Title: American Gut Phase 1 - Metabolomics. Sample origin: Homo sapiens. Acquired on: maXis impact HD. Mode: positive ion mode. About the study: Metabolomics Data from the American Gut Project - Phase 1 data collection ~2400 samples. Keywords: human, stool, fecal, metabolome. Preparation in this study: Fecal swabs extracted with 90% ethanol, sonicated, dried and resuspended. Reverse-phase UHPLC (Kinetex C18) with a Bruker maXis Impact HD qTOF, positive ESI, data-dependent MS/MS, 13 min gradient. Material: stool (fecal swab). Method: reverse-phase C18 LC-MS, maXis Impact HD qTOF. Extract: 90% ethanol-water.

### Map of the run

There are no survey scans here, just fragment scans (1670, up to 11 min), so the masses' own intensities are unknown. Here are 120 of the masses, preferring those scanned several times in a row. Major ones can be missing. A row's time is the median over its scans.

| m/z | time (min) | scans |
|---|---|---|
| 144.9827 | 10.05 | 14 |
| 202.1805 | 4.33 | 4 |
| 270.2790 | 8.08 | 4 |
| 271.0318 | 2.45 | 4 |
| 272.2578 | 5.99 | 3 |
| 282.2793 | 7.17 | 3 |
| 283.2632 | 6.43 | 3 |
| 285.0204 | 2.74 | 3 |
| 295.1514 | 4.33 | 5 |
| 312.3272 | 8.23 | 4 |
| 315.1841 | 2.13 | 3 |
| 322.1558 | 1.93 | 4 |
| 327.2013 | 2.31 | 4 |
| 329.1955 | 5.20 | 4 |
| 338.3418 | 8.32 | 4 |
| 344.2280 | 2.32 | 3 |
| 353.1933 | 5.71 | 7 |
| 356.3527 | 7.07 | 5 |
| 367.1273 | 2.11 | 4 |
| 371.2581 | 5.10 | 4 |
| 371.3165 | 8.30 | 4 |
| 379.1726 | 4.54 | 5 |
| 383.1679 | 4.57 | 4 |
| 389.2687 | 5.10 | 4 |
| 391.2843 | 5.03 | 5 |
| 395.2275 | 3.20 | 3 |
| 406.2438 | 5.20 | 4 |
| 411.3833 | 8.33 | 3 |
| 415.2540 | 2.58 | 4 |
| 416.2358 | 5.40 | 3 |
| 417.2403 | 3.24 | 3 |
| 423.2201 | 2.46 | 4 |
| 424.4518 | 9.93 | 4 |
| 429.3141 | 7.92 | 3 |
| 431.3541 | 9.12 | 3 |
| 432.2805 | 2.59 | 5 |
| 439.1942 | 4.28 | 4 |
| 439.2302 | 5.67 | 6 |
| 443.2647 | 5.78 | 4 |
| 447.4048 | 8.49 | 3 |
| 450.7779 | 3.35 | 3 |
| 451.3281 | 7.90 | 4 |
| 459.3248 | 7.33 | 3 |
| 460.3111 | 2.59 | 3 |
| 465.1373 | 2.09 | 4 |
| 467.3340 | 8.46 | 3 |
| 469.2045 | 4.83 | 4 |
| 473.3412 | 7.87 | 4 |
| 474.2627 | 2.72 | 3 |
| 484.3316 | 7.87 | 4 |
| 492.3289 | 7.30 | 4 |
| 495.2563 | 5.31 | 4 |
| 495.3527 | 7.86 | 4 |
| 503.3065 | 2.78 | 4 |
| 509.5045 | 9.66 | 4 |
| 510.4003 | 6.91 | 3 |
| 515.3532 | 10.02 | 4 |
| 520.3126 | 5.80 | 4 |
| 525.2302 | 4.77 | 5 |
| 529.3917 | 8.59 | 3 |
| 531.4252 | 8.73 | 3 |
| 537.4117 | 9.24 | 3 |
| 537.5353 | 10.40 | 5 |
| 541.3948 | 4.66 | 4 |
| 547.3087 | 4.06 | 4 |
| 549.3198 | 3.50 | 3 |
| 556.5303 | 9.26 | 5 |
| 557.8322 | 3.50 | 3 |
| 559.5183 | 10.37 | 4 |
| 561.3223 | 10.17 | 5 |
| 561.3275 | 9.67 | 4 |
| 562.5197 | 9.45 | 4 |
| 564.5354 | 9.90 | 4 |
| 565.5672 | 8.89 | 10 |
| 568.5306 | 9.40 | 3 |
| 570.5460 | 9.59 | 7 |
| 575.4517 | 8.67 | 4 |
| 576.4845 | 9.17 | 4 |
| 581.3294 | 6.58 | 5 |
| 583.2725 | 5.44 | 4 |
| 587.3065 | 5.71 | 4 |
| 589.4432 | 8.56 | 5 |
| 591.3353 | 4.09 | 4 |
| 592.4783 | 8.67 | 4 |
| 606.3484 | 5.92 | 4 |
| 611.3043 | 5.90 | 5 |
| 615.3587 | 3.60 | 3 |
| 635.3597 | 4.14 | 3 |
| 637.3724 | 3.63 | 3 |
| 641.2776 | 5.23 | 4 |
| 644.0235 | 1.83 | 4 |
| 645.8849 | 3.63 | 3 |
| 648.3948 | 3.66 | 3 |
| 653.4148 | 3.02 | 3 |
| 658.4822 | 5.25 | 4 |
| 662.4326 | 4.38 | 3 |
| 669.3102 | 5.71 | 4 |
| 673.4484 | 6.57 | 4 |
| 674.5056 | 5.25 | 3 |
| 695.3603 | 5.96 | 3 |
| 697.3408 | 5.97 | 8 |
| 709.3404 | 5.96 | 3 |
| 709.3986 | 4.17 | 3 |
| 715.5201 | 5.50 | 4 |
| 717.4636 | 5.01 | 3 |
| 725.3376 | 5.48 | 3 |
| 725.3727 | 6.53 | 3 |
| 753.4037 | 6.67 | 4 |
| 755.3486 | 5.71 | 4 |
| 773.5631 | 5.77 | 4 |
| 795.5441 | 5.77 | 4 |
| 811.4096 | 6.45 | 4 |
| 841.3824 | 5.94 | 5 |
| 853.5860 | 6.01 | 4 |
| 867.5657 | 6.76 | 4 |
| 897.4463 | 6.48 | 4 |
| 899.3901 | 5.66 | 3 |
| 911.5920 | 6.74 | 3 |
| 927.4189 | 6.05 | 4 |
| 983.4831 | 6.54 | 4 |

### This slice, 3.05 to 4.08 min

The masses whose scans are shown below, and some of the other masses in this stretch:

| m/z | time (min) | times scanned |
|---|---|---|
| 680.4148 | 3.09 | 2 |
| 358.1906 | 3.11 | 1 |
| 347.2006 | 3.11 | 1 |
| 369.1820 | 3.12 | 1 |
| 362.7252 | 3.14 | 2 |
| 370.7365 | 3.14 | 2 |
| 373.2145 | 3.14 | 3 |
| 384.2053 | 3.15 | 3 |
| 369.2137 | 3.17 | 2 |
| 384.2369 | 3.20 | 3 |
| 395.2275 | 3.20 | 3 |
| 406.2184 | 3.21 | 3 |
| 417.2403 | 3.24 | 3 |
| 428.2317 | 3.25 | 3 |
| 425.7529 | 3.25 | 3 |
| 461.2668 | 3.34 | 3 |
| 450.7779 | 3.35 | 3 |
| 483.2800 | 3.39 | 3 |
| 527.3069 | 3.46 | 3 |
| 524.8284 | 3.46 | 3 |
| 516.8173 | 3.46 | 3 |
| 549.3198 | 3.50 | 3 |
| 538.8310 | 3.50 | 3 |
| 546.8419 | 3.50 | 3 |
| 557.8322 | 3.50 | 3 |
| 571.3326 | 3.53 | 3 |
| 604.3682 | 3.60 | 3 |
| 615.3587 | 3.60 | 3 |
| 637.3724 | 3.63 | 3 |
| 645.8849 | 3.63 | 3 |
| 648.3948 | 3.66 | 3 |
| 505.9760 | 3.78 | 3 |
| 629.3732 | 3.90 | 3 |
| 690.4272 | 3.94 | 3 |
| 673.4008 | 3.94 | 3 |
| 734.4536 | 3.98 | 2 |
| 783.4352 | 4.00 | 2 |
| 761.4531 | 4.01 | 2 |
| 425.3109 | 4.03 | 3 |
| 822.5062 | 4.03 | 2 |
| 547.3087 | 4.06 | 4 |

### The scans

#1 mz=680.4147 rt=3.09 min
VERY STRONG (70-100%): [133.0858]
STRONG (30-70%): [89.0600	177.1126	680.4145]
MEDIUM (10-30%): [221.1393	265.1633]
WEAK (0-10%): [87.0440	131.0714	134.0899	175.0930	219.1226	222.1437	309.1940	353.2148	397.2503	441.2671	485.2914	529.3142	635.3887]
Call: [M+H]+ of C30H62O16; best candidate, uncertain: HO-PEG15-OH, OCCOCCOCCOCCOCCOCCOCCOCCOCCOCCOCCOCCOCCOCCOCCO. What was isolated is the M+1 isotope of that ion. (p = 0.67)

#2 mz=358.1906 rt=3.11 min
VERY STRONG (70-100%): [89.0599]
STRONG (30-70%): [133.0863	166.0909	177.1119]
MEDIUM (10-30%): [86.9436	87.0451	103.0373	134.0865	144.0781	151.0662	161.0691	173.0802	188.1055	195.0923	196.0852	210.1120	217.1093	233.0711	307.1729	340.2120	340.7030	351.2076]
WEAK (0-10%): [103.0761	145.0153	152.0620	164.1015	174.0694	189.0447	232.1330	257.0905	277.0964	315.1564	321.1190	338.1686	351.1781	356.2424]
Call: Fragments with one fitting formula: 103.0761 C5H11O2+, 89.0599 C4H9O2+. Formula: undetermined. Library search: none.

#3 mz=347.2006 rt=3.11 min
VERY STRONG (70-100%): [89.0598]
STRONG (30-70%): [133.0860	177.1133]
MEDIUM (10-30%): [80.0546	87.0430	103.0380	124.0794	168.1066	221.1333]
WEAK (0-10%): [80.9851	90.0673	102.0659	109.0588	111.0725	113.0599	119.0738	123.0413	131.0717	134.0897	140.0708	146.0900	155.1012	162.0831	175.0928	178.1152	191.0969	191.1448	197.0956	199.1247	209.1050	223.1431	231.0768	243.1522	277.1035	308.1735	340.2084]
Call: Fragments with one fitting formula: 140.0708 C7H10NO2+, 113.0599 C6H9O2+, 103.0380 C4H7O3+, 89.0598 C4H9O2+, 87.0430 C4H7O2+. Formula: undetermined. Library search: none.

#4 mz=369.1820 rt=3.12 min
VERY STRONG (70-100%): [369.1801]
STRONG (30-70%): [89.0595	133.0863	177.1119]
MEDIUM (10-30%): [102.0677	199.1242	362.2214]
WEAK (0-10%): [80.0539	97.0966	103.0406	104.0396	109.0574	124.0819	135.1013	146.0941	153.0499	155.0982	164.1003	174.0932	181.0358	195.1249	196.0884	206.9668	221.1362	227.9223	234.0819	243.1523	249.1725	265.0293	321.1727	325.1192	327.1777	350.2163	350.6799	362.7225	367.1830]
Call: Tentative composition C21H25N2O4+. A better scan would help confirm this. (p = 0.85).
Fragment ions:
  103.0406 C7H5N+•
  135.1013 C6H15O3+
  325.1192 C18H17N2O4+
  369.1801 C21H25N2O4+ precursor

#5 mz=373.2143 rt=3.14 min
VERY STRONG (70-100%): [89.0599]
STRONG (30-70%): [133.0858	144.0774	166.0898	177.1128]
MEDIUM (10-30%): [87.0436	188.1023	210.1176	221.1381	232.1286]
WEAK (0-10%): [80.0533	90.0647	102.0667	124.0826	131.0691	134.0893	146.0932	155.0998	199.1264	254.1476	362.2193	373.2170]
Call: Reads as magnesium adduct ion (MgC11H33N4O8+). (p = 0.58)

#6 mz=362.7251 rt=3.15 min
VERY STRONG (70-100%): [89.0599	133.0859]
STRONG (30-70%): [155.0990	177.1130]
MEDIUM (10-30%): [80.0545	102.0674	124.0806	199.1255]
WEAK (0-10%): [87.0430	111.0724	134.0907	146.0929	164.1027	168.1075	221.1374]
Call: Fragments with one fitting formula: 89.0599 C4H9O2+, 87.0430 C4H7O2+. Formula: undetermined. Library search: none.

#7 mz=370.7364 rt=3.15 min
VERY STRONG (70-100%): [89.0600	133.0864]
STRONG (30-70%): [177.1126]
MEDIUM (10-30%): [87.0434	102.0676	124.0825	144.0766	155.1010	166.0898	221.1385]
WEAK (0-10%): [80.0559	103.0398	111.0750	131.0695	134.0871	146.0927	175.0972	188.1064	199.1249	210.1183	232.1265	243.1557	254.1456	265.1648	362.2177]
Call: Fragments with one fitting formula: 89.0600 C4H9O2+, 87.0434 C4H7O2+. Formula: undetermined. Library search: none.

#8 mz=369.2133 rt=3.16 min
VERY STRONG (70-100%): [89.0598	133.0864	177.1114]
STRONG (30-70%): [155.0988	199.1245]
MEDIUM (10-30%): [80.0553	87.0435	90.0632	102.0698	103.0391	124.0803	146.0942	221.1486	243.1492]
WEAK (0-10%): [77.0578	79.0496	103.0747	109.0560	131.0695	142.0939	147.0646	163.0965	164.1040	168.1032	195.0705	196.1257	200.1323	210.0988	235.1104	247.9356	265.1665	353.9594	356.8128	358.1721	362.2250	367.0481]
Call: Reads as magnesium adduct ion (MgC15H36NO5Cl+). (p = 0.52)

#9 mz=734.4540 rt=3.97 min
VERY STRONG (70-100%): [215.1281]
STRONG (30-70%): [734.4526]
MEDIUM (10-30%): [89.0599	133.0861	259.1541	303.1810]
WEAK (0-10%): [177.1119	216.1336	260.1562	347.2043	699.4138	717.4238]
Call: Ion C33H68NO16+, likely [M+NH4]+ of C33H64O16; structure open. (p = 0.84).
Fragment ions:
  89.0599 C4H9O2+
  215.1281 C11H19O4+
  259.1541 C13H23O5+
  303.1810 C15H27O6+
  347.2043 C17H31O7+
  717.4238 C33H65O16+
  734.4526 C33H68NO16+ precursor

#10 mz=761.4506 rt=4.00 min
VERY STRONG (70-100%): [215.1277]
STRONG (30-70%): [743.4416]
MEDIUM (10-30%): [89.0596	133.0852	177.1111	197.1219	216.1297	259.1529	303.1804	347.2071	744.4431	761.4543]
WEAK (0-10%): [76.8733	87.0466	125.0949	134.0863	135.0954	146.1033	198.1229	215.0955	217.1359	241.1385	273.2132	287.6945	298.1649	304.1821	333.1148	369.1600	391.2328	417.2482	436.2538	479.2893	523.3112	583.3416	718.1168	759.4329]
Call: Ion C35H69O17+, likely [M+H]+ of C35H68O17; structure open. A better scan would help confirm this. (p = 0.81).
Candidates for C35H68O17 [M+H]+, with the chance of each:
  O=C(O)CCCCCCCC(=O)OCCOCCOCCOCCOCCOCCOCCOCCOCCOCCOCCOCCOCCO (in silico): 15%
  something else: 85%
Fragment ions:
  89.0596 C4H9O2+
  215.1277 C11H19O4+
  259.1529 C13H23O5+
  303.1804 C15H27O6+
  347.2071 C17H31O7+
  391.2328 C19H35O8+
  523.3112 C25H47O11+
  743.4416 C35H67O16+
  761.4543 C35H69O17+ precursor

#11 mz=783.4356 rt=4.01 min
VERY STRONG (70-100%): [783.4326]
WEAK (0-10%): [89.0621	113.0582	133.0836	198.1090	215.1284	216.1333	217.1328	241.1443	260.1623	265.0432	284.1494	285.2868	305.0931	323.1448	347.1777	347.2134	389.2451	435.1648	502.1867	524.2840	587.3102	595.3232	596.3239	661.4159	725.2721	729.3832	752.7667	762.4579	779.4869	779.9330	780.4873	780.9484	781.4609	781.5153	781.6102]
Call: Comes out with scan 10, and together they fit one molecule, C35H68O17, as [M+H]+ there and [M+Na]+ here. So this ion is probably C35H68NaO17+.

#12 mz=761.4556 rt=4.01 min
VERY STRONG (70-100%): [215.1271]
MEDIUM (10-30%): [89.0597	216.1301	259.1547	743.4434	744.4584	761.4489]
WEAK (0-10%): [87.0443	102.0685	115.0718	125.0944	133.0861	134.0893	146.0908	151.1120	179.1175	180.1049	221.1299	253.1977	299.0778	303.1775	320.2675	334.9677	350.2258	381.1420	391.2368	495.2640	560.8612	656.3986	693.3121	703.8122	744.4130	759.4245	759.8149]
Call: Ion C35H69O17+, likely [M+H]+ of C35H68O17; structure open. A better scan would help confirm this. (p = 0.85).
Candidates for C35H68O17 [M+H]+, with the chance of each:
  O=C(O)CCCCCCCC(=O)OCCOCCOCCOCCOCCOCCOCCOCCOCCOCCOCCOCCOCCO (in silico): 15%
  something else: 85%
Fragment ions:
  89.0597 C4H9O2+
  215.1271 C11H19O4+
  259.1547 C13H23O5+
  743.4434 C35H67O16+
  761.4489 C35H69O17+ precursor

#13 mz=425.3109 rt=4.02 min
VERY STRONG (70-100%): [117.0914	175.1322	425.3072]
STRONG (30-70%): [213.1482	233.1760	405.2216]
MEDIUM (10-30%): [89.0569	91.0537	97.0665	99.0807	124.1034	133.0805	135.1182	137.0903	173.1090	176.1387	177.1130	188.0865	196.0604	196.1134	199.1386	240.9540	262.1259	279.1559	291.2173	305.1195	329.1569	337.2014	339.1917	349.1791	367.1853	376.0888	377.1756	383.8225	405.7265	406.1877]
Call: Likely PPG (7), CC(O)COC(C)COC(C)COC(C)COC(C)COC(C)COC(C)CO or a close isomer (C21H44O8, [M+H]+).

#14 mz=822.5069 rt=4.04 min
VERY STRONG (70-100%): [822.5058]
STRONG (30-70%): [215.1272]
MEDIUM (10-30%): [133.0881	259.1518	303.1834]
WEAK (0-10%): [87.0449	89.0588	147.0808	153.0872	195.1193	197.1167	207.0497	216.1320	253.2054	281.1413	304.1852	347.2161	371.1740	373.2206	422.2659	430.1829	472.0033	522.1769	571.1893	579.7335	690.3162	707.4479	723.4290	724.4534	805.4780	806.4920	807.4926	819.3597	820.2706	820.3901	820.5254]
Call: The ion is C37H76NO18+. A better scan would help confirm this. (p = 0.91).
Fragment ions:
  89.0588 C4H9O2+
  147.0808 C10H11O+
  197.1167 C11H17O3+
  207.0497 C7H11O7+
  215.1272 C11H19O4+
  303.1834 C18H25NO3+•
  373.2206 C19H33O7+
  805.4780 C37H73O18+
  822.5058 C37H76NO18+ precursor

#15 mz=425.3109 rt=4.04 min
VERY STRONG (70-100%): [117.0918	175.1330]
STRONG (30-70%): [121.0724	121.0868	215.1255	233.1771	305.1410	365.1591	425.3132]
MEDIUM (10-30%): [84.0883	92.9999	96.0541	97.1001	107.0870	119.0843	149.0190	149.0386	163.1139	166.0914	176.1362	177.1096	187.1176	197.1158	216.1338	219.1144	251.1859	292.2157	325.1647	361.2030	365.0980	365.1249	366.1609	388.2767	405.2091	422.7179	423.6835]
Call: [M+H]+ of C21H44O8, probably PPG (7), CC(O)COC(C)COC(C)COC(C)COC(C)COC(C)COC(C)CO.

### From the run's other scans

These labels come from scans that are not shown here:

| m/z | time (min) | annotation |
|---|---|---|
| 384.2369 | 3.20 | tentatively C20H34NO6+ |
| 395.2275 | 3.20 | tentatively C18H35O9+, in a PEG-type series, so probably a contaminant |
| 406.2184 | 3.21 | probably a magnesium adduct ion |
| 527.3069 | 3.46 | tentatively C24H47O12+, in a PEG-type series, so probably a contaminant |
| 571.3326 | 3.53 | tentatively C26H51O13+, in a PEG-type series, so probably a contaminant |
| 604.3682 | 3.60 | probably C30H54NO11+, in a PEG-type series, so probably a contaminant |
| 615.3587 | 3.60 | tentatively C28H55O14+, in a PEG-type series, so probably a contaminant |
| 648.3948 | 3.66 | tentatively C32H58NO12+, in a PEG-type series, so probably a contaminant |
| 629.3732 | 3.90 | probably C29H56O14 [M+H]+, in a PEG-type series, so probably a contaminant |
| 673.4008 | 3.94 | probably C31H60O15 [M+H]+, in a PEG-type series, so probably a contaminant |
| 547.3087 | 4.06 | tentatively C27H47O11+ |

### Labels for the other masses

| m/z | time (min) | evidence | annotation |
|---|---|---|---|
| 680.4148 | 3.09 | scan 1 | perhaps an isotope peak of C30H63O16+ |
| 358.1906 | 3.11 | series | likely a PEG-type polymer or detergent, one of a series 44.026 Da apart in neutral mass |
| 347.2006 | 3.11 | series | likely a PEG-type polymer or detergent, one of a series 44.026 Da apart in neutral mass |
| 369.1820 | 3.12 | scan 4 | tentatively C21H25N2O4+ |
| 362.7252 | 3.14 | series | likely a PEG-type polymer or detergent, one of a series 44.026 Da apart in neutral mass |
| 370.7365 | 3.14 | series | likely a PEG-type polymer or detergent, one of a series 44.026 Da apart in neutral mass |
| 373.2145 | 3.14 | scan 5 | probably a magnesium adduct ion, in a PEG-type series, so probably a contaminant |
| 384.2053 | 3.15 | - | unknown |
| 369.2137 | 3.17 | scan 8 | probably a magnesium adduct ion, in a PEG-type series, so probably a contaminant |
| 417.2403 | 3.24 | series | likely a PEG-type polymer or detergent, one of a series 44.026 Da apart in neutral mass |
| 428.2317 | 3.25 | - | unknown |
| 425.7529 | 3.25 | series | likely a PEG-type polymer or detergent, one of a series 44.026 Da apart in neutral mass |
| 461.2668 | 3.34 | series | likely a PEG-type polymer or detergent, one of a series 44.026 Da apart in neutral mass |
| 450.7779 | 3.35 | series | likely a PEG-type polymer or detergent, one of a series 44.026 Da apart in neutral mass |
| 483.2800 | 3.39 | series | likely a PEG-type polymer or detergent, one of a series 44.026 Da apart in neutral mass |
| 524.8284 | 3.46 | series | likely a PEG-type polymer or detergent, one of a series 44.026 Da apart in neutral mass |
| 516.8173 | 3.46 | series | likely a PEG-type polymer or detergent, one of a series 44.026 Da apart in neutral mass |
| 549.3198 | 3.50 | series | likely a PEG-type polymer or detergent, one of a series 44.026 Da apart in neutral mass |
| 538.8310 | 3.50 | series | likely a PEG-type polymer or detergent, one of a series 44.026 Da apart in neutral mass |
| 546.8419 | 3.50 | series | likely a PEG-type polymer or detergent, one of a series 44.026 Da apart in neutral mass |
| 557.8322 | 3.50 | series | likely a PEG-type polymer or detergent, one of a series 44.026 Da apart in neutral mass |
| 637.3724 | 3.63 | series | likely a PEG-type polymer or detergent, one of a series 44.026 Da apart in neutral mass |
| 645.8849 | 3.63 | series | likely a PEG-type polymer or detergent, one of a series 44.026 Da apart in neutral mass |
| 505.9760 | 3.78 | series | likely a PEG-type polymer or detergent, one of a series 44.026 Da apart in neutral mass |
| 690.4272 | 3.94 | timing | probably [M+NH4]+ of the molecule that gives 673.4008 (C31H60O15), in a PEG-type series, so probably a contaminant |
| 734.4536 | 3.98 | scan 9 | probably C33H64O16 [M+NH4]+, in a PEG-type series, so probably a contaminant |
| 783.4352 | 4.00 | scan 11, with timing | probably [M+Na]+ of the molecule that gives 761.4531 (C35H68O17), in a PEG-type series, so probably a contaminant |
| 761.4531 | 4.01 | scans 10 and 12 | probably C35H68O17 [M+H]+, in a PEG-type series, so probably a contaminant |
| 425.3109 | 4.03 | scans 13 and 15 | likely PPG (7) or an isomer, C21H44O8 [M+H]+, usually a lab contaminant |
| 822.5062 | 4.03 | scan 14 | probably C37H76NO18+, in a PEG-type series, so probably a contaminant |

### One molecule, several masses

- At 3.94 min, 2 masses probably come from one molecule, C31H60O15, in a PEG-type series, so probably a contaminant: 673.4008 [M+H]+ and 690.4272 [M+NH4]+.
- At 4.01 min, 2 masses probably come from one molecule, C35H68O17, in a PEG-type series, so probably a contaminant: 761.4531 [M+H]+ and 783.4352 [M+Na]+.